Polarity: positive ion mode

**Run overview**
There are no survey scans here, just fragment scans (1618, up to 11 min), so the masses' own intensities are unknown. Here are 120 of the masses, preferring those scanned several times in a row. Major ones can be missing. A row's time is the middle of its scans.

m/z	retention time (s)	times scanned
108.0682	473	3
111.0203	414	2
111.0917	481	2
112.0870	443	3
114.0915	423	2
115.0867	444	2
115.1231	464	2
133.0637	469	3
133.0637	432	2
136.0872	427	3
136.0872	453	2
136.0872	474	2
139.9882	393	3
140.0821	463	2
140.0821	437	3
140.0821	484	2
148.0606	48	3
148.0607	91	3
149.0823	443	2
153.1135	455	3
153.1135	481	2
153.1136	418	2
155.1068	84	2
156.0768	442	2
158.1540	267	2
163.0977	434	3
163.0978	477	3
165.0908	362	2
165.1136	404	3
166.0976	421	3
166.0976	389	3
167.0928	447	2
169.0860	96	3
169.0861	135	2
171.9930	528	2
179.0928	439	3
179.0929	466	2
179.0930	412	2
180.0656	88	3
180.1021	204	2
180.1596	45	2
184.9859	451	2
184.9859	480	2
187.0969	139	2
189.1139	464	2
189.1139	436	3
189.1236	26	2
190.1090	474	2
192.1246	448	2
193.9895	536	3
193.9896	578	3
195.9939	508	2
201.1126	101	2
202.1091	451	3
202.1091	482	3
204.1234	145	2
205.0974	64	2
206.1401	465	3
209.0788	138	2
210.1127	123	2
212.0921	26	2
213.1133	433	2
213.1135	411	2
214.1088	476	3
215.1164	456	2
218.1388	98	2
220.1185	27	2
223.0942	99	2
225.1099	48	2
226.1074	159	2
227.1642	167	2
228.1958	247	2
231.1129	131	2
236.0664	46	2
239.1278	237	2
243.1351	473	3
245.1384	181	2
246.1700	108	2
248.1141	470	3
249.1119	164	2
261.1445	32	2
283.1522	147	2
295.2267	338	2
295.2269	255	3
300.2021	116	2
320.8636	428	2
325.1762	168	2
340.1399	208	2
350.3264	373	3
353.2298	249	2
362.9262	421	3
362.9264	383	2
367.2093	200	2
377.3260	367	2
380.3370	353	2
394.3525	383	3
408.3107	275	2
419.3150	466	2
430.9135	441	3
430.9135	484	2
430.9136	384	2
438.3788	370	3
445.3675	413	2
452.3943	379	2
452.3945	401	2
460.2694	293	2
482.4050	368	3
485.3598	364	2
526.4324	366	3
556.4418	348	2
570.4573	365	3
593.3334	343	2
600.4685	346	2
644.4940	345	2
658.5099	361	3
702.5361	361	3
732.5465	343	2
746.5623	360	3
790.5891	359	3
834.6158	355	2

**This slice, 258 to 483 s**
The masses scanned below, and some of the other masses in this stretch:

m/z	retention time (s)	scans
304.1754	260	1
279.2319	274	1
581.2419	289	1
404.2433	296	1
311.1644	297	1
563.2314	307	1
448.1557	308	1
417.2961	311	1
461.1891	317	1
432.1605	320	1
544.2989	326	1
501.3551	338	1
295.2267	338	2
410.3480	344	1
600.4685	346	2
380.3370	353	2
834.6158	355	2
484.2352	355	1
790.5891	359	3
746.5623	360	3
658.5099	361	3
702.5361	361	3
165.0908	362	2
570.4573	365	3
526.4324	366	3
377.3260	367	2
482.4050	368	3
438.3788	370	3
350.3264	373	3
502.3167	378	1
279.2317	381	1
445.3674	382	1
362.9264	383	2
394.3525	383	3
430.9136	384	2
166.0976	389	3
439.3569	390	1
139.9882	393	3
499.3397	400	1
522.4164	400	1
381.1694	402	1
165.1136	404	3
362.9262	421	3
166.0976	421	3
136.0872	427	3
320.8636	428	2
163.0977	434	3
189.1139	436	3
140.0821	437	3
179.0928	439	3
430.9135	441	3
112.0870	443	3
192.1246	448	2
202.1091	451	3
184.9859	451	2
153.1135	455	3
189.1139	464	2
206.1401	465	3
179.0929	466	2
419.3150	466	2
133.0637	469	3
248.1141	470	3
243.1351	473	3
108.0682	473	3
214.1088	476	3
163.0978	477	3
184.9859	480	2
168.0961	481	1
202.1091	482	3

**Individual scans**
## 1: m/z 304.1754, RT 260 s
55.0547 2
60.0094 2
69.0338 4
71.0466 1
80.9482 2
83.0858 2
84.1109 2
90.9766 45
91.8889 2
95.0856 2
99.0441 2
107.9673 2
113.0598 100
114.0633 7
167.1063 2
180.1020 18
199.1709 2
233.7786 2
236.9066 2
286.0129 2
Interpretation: Tentatively C=C(C)C(=O)OCCOCCOCCOC(=O)C(=C)C (C14H22O6, [M+NH4]+). (p = 0.50). Likely class: Carboxylic acids and derivatives.
Fragment ions: 113.0598: C6H9O2+
Structure candidates for C14H22O6 [M+NH4]+, most likely first: 50% C=C(C)C(=O)OCCOCCOCCOC(=O)C(=C)C | 3% C=C(C)C(=O)OC(C)OC(C)OC(C)OC(=O)C(=C)C | 47% something else

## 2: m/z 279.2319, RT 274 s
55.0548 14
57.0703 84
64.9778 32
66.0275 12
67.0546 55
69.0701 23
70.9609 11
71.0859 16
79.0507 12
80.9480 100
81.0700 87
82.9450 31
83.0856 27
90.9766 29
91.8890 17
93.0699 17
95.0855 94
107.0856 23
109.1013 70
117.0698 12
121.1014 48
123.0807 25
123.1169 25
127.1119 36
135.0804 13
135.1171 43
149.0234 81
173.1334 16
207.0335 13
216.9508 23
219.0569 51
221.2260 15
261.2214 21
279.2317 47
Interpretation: Ion formula C18H31O2+; adduct and structure open. (p = 1.00). Likely class: Fatty Acyls.
Fragment ions: 279.2317: C18H31O2+ precursor | 261.2214: C18H29O+ loss of H2O | 221.2260: C16H29+ loss of C2H2O2 | 135.1171: C10H15+ | 135.0804: C9H11O+ | 127.1119: C8H15O+ | 123.1169: C9H15+ | 123.0807: C8H11O+ | 121.1014: C9H13+ | 117.0698: C9H9+ | 109.1013: C8H13+ | 107.0856: C8H11+ | 95.0855: C7H11+ | 93.0699: C7H9+ | 83.0856: C6H11+ | 81.0700: C6H9+ | 71.0859: C5H11+ | 69.0701: C5H9+ | 67.0546: C5H7+ | 57.0703: C4H9+ | 55.0548: C4H7+

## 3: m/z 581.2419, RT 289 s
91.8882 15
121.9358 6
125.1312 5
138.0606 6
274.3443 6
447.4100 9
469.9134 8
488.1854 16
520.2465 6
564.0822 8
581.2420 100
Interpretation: Ion formula probably C33H35FN2NaO5+.

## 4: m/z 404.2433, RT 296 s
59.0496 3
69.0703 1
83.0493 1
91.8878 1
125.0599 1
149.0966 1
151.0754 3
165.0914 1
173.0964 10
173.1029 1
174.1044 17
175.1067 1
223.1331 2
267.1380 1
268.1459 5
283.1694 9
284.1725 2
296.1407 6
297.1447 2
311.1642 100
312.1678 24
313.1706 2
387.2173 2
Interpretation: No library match. Formula candidates: C23H34NO5+, score 0.78. Assuming C23H34NO5+: fragments: 311.1642 C20H23O3+, 283.1694 C19H23O2+, 173.0964 C12H13O+.

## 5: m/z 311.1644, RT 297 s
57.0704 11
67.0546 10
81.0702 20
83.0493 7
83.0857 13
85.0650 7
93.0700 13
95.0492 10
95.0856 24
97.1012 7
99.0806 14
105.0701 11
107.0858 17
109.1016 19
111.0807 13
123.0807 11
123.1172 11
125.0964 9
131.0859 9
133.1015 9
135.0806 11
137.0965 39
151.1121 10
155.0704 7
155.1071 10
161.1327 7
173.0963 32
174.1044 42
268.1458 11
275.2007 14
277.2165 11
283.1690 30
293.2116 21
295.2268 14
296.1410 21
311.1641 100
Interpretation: Ion formula probably C20H23O3+. (p = 0.87).
Fragment ions: 311.1641: C20H23O3+ precursor | 296.1410: C19H20O3+• | 283.1690: C19H23O2+ loss of CO | 268.1458: C18H20O2+• | 174.1044: C12H14O+• | 173.0963: C12H13O+ | 161.1327: C12H17+ | 155.1071: C9H15O2+ | 155.0704: C8H11O3+ | 151.1121: C10H15O+ | 137.0965: C9H13O+ | 135.0806: C9H11O+ | 133.1015: C10H13+ | 131.0859: C10H11+ | 125.0964: C8H13O+ | 123.1172: C9H15+ | 123.0807: C8H11O+ | 111.0807: C7H11O+ | 109.1016: C8H13+ | 107.0858: C8H11+ | 105.0701: C8H9+ | 99.0806: C6H11O+ | 97.1012: C7H13+ | 95.0856: C7H11+ | 95.0492: C6H7O+ | 93.0700: C7H9+ | 85.0650: C5H9O+ | 83.0857: C6H11+ | 83.0493: C5H7O+ | 81.0702: C6H9+ | 67.0546: C5H7+ | 57.0704: C4H9+

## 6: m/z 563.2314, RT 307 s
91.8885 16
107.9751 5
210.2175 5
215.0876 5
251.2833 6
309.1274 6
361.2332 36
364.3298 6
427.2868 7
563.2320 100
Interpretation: [M+Na]+ of C33H33FN2O4, probably atorvastatin lactone, CC(C)c1c(C(=O)Nc2ccccc2)c(-c2ccccc2)c(-c2ccc(F)cc2)n1CCC1CC(O)CC(=O)O1. (p = 0.71). Likely class: Pyrroles. This ion alone may not settle the call.
Fragment ions: 563.2320: C33H33FN2NaO4+ precursor | 361.2332: C26H30F+ | 215.0876: C14H12FO+

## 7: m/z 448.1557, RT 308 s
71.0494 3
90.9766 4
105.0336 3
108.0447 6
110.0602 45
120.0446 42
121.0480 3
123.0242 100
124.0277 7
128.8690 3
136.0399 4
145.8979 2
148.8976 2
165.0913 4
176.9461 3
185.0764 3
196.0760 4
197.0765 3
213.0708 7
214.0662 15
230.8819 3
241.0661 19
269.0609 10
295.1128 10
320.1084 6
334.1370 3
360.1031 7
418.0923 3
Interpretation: Ion formula probably C26H23FNO5+. (p = 0.72).
Fragment ions: 320.1084: C20H15FNO2+ | 241.0661: C15H10FO2+ | 196.0760: C13H10NO+ | 123.0242: C7H4FO+ | 120.0446: C7H6NO+ | 110.0602: C6H8NO+

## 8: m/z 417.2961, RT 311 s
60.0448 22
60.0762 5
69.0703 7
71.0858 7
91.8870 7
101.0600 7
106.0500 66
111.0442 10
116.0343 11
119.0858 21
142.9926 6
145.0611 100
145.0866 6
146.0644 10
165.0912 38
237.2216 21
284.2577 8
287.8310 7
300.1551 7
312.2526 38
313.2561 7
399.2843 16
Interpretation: C21H41N2O6+; most likely C21H40N2O6 as [M+H]+. No structure assigned. (p = 0.90). Likely class: Carboxylic acids and derivatives.
Fragment ions: 237.2216: C16H29O+ | 165.0912: C10H13O2+ | 145.0866: C7H13O3+ | 145.0611: C5H9N2O3+ | 119.0858: C9H11+ | 116.0343: C4H6NO3+ | 111.0442: C6H7O2+ | 106.0500: C3H8NO3+ | 101.0600: C5H9O2+ | 71.0858: C5H11+ | 69.0703: C5H9+ | 60.0448: C2H6NO+
Structure candidates for C21H40N2O6 [M+H]+, most likely first: 14% CCCCCCCCCCCCCC(O)CC(=O)NCC(=O)NC(CO)C(=O)O (in silico) | 6% CC(C)CCCCCCCCCCC(O)CC(=O)NCC(=O)NC(CO)C(=O)O (in silico) | 80% something else

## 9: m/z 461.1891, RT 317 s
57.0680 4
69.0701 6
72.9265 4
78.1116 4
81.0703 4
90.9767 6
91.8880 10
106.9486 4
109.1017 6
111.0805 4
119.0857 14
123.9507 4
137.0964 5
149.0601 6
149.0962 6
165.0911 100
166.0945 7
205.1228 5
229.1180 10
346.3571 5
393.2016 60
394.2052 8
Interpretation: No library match. Formula candidates: C21H30N2NaO8+, score 0.16. Small ions: 165.0911 C10H13O2+, 149.0962 C10H13O+, 119.0857 C9H11+, 109.1017 C8H13+, 69.0701 C5H9+.

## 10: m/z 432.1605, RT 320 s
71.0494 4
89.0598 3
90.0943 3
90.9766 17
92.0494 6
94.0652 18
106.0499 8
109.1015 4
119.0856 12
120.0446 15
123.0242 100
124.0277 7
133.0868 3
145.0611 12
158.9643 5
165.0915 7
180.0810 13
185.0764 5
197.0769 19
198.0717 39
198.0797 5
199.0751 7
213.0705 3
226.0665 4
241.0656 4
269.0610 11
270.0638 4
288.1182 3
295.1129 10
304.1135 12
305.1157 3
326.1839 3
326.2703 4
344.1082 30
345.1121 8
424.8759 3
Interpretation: Ion formula probably C26H23FNO4+. (p = 0.67).
Fragment ions: 304.1135: C20H15FNO+ | 226.0665: C14H9FNO+ | 198.0717: C13H9FN+ | 197.0769: C14H10F+ | 185.0764: C13H10F+ | 180.0810: C13H10N+ | 123.0242: C7H4FO+ | 120.0446: C7H6NO+ | 119.0856: C9H11+ | 106.0499: C3H8NO3+ | 94.0652: C6H8N+ | 92.0494: C6H6N+
Structure candidates, most likely first: 24% CC(C)C(=O)C1(C(=O)Nc2ccccc2)OC1(C(=O)c1ccc(F)cc1)c1ccccc1 as [M+H]+ | 4% CC(C)C1(O)OC(O)(c2ccc(F)cc2)C2(c3ccccc3)OC12C(=O)Nc1ccccc1 as [M+H-H2O]+ | 72% something else

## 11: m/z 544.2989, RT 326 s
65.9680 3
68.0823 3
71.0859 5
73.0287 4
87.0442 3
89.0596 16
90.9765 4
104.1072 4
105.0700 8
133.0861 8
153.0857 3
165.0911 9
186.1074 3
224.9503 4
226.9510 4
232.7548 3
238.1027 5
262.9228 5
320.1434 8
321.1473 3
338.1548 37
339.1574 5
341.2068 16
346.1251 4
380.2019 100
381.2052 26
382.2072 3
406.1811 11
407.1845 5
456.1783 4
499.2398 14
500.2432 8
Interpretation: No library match. Formula: undetermined. Small ions: 133.0861 C6H13O3+, 105.0700 C8H9+, 89.0596 C4H9O2+, 71.0859 C5H11+.

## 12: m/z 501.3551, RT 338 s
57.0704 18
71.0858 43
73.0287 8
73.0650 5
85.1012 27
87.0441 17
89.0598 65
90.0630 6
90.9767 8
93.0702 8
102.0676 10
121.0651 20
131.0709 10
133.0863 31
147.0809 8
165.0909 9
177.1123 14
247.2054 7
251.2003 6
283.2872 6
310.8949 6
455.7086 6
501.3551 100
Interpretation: C29H50NaO5+; most likely C29H50O5 as [M+Na]+. No structure assigned. (p = 0.80). Likely class: Prenol lipids. This ion alone may not settle the call.
Fragment ions: 501.3551: C29H50NaO5+ precursor | 251.2003: C16H27O2+ | 247.2054: C17H27O+ | 165.0909: C10H13O2+ | 147.0809: C10H11O+ | 131.0709: C6H11O3+ | 121.0651: C8H9O+ | 93.0702: C7H9+ | 87.0441: C4H7O2+ | 85.1012: C6H13+ | 73.0650: C4H9O+ | 73.0287: C3H5O2+ | 71.0858: C5H11+ | 57.0704: C4H9+

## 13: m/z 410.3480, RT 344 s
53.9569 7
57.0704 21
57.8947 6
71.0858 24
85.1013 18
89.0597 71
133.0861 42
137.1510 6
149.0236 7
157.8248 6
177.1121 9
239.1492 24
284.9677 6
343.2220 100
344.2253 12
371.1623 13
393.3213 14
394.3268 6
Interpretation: Ion formula C21H48NO6+; adduct and structure open. (p = 1.00). Likely class: Organooxygen compounds.
Fragment ions: 393.3213: C21H45O6+ loss of NH3 | 239.1492: C10H23O6+ | 85.1013: C6H13+ | 71.0858: C5H11+ | 57.0704: C4H9+

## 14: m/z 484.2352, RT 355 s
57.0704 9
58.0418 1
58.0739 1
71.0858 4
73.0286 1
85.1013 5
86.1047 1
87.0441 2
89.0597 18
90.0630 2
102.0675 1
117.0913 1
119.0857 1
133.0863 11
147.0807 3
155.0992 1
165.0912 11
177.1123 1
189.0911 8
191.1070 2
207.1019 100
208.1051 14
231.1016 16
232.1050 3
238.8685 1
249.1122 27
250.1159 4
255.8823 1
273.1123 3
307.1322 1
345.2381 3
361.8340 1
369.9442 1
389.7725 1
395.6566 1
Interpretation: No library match. Formula: undetermined. Small ions: 165.0912 C10H13O2+, 133.0863 C6H13O3+, 89.0597 C4H9O2+, 85.1013 C6H13+, 57.0704 C4H9+.

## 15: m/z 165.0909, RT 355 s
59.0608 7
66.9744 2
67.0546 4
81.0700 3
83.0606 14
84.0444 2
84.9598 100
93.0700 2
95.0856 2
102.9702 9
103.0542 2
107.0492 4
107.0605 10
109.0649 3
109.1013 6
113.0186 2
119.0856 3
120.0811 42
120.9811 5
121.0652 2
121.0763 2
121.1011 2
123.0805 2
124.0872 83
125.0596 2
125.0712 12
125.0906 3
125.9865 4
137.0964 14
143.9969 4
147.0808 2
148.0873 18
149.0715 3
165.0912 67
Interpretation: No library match. Formula: undetermined. Losses from the precursor: CO to 137.0964. Small ions: 148.0873 C8H10N3+, 137.0964 C9H13O+, 125.0712 C6H9N2O+, 124.0872 C6H10N3+, 120.0811 C8H10N+, 109.1013 C8H13+, 107.0605 C6H7N2+, 59.0608 C2H7N2+.

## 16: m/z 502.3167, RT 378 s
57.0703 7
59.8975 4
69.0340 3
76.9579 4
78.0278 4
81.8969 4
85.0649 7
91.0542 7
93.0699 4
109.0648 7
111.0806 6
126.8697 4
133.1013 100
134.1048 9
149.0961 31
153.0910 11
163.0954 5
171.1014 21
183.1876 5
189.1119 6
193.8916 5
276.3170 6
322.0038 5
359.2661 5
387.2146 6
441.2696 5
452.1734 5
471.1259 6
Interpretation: [M+NH4]+ of C29H40O6, probably CCCc1ccc(C2OC(C(O)CO)C3OC(c4ccc(CCC)cc4)OC(CCC)C3O2)cc1. (p = 0.77). Likely class: Benzene and substituted derivatives.
Fragment ions: 189.1119: C9H17O4+ | 171.1014: C9H15O3+ | 153.0910: C9H13O2+ | 149.0961: C10H13O+ | 133.1013: C10H13+ | 111.0806: C7H11O+ | 109.0648: C7H9O+ | 93.0699: C7H9+ | 91.0542: C7H7+ benzyl/tropylium | 85.0649: C5H9O+ | 57.0703: C4H9+
Structure candidates for C29H40O6 [M+NH4]+, most likely first: 77% CCCc1ccc(C2OC(C(O)CO)C3OC(c4ccc(CCC)cc4)OC(CCC)C3O2)cc1 | 23% something else

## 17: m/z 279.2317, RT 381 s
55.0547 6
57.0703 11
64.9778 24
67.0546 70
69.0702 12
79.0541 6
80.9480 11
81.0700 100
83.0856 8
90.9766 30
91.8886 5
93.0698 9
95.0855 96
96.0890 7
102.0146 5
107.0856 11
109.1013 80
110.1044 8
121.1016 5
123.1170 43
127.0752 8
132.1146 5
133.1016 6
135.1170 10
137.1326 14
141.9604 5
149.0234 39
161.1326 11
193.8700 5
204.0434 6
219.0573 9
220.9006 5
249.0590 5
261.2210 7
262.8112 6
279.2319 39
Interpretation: A weak lead: FA 18:2;O, C18H32O3, [M+H-H2O]+. (p = 0.65).
Fragment ions: 279.2319: C18H31O2+ precursor | 261.2210: C18H29O+ loss of H2O | 161.1326: C12H17+ | 137.1326: C10H17+ | 135.1170: C10H15+ | 133.1016: C10H13+ | 127.0752: C7H11O2+ | 123.1170: C9H15+ | 121.1016: C9H13+ | 109.1013: C8H13+ | 107.0856: C8H11+ | 95.0855: C7H11+ | 93.0698: C7H9+ | 83.0856: C6H11+ | 81.0700: C6H9+ | 79.0541: C6H7+ | 69.0702: C5H9+ | 67.0546: C5H7+ | 57.0703: C4H9+ | 55.0547: C4H7+

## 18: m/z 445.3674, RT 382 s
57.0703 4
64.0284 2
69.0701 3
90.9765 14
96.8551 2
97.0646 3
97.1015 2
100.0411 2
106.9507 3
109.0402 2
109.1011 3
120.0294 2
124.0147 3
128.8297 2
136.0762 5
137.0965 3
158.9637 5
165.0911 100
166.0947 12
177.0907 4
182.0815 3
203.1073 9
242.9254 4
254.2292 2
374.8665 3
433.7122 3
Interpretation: C29H49O3+; most likely C29H48O3 as [M+H]+. No structure assigned. A better scan would help confirm this. (p = 0.75).
Fragment ions: 203.1073: C13H15O2+ | 165.0911: C10H13O2+ | 57.0703: C4H9+

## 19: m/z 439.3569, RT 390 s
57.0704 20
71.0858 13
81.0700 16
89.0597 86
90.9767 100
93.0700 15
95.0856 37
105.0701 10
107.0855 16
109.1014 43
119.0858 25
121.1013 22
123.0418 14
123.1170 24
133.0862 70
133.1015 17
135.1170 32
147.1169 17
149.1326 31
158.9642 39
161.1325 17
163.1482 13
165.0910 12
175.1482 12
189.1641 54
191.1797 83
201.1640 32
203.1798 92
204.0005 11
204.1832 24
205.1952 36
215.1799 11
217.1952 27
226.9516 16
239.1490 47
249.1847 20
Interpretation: Ion formula C30H47O2+; adduct and structure open. (p = 1.00). Likely class: Prenol lipids.
Fragment ions: 249.1847: C16H25O2+ | 217.1952: C16H25+ | 215.1799: C16H23+ | 205.1952: C15H25+ | 203.1798: C15H23+ | 201.1640: C15H21+ | 191.1797: C14H23+ | 189.1641: C14H21+ | 175.1482: C13H19+ | 165.0910: C10H13O2+ | 163.1482: C12H19+ | 161.1325: C12H17+ | 149.1326: C11H17+ | 147.1169: C11H15+ | 135.1170: C10H15+ | 133.1015: C10H13+ | 123.1170: C9H15+ | 121.1013: C9H13+ | 119.0858: C9H11+ | 109.1014: C8H13+ | 107.0855: C8H11+ | 105.0701: C8H9+ | 95.0856: C7H11+ | 93.0700: C7H9+ | 81.0700: C6H9+ | 71.0858: C5H11+ | 57.0704: C4H9+
Structure candidates, most likely first: 15% Oleanolic acid, CC1(C)CCC2(C(=O)O)CCC3(C)C(=CCC4C5(C)CCC(O)C(C)(C)C5CCC43C)C2C1 as [M+H-H2O]+ | 8% CC1(C)CCC2(C(=O)O)CCC3(C)C(=CCC4C5(C)CC=CC(C)(C)C5CCC43C)C2C1 as [M+H]+ | 6% Ursolic acid (Malol), CC1CC(C(=O)O)C2CCC3(C)C(=CCC4C5(C)CCC(O)C(C)(C)C5CCC43C)C2C1C as [M+H-H2O]+ | 6% Betulinic Acid, C=C(C)C1CCC2(C(=O)O)CCC3(C)C(CCC4C5(C)CCC(O)C(C)(C)C5CCC43C)C12 as [M+H-H2O]+ | 4% CC1CCC2(C(=O)O)CCC3(C)C(=CCC4C5(C)CC=CC(C)(C)C5CCC43C)C2C1C as [M+H]+ | 61% something else

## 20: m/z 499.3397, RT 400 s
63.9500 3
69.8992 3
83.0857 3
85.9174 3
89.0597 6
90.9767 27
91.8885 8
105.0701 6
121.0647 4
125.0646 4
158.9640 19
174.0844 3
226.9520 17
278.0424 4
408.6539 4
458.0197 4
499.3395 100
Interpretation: Ion formula probably C29H48NaO5+. This ion alone may not settle the call.

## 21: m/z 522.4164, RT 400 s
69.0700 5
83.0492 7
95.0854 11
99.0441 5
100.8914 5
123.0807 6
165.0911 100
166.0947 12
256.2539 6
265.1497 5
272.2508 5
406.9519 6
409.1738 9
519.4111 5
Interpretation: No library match. Formula candidates: C31H56NO5+, score 0.36. Small ions: 123.0807 C8H11O+, 95.0854 C7H11+, 83.0492 C5H7O+.

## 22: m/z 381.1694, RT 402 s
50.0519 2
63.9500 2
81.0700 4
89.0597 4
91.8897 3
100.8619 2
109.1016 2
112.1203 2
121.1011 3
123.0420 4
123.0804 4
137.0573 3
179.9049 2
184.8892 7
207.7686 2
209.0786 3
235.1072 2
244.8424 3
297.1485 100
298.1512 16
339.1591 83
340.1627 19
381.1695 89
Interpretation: Ion formula probably C23H25O5+. (p = 0.51).
Fragment ions: 381.1695: C23H25O5+ precursor | 339.1591: C21H23O4+ loss of C2H2O | 297.1485: C19H21O3+ loss of C4H4O2
Structure candidates for C23H24O5 [M+H]+, most likely first: 14% CCC1=C(c2ccc(OC(C)=O)cc2)C(C)(C)Oc2cc(OC(C)=O)ccc21 | 11% CC(=O)Oc1c(OC(C)=O)c2c(C)coc2c2ccc3c(c12)CCCC3(C)C | 5% [4-(7-acetyloxy-2-butyl-2H-chromen-3-yl)phenyl] acetate, CCCCC1Oc2cc(OC(C)=O)ccc2C=C1c1ccc(OC(C)=O)cc1 | 70% something else

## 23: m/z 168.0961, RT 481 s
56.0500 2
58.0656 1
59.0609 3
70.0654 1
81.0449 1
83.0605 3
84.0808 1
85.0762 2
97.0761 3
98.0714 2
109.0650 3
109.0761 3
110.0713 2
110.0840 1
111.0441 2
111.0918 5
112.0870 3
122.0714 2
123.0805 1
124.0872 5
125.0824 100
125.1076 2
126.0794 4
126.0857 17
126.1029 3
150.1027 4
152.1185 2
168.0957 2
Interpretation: C7H11N4O+; most likely C7H10N4O as [M+H]+. No structure assigned. (p = 0.89) Likely class: Organonitrogen compounds. The selected precursor is its M+1 isotope peak.

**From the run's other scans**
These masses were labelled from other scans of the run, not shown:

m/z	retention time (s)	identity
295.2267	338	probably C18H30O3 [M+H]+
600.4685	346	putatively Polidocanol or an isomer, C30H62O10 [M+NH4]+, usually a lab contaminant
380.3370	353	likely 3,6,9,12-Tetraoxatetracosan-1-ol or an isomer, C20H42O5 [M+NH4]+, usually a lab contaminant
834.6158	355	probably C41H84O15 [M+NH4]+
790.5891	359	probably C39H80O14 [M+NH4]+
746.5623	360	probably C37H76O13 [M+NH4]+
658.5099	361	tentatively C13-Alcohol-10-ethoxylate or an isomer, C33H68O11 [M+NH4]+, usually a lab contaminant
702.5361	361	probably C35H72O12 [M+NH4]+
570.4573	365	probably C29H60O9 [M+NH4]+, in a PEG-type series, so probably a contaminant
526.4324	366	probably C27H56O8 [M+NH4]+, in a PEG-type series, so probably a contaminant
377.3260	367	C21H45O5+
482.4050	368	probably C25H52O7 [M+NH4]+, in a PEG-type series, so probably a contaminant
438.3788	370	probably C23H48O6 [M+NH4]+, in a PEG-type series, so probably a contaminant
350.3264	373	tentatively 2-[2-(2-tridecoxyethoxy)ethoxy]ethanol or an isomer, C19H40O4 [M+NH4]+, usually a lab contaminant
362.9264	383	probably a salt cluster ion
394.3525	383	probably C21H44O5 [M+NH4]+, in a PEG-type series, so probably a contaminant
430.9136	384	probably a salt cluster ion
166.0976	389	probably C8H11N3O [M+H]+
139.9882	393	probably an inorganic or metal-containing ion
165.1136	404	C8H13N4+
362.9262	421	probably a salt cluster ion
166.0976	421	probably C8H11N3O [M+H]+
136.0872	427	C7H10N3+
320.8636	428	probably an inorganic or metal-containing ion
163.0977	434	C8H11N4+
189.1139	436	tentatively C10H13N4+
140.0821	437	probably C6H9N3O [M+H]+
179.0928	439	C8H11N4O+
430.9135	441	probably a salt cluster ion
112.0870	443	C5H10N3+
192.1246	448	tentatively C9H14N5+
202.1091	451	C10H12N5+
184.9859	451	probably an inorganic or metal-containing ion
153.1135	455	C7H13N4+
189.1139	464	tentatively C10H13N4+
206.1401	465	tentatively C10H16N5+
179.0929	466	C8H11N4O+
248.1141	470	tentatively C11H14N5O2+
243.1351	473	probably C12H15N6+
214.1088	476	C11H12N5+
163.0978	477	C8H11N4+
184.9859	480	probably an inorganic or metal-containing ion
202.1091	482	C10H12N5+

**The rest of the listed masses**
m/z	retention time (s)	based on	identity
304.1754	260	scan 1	tentatively C=C(C)C(=O)OCCOCCOCCOC(=O)C(=C)C, C14H22O6 [M+NH4]+, usually a lab contaminant
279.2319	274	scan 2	C18H31O2+
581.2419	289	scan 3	tentatively C33H35FN2NaO5+
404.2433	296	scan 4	unknown
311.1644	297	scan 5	tentatively C20H23O3+
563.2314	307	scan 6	likely atorvastatin lactone, C33H33FN2O4 [M+Na]+
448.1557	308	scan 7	tentatively C26H23FNO5+
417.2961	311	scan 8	probably C21H40N2O6 [M+H]+
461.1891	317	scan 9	unknown
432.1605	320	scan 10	tentatively C26H23FNO4+
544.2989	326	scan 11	unknown
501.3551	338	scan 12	probably C29H50O5 [M+Na]+
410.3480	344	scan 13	C21H48NO6+
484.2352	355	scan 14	unknown
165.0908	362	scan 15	unknown
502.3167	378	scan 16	likely CCCc1ccc(C2OC(C(O)CO)C3OC(c4ccc(CCC)cc4)OC(CCC)C3O2)cc1, C29H40O6 [M+NH4]+
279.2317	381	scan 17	tentatively FA 18:2;O, C18H32O3 [M+H-H2O]+
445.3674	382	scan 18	probably C29H48O3 [M+H]+
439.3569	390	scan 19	C30H47O2+
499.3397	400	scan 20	tentatively C29H48NaO5+
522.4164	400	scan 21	unknown
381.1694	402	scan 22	tentatively C23H25O5+
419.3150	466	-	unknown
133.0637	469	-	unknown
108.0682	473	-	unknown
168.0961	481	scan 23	perhaps an isotope peak of C7H11N4O+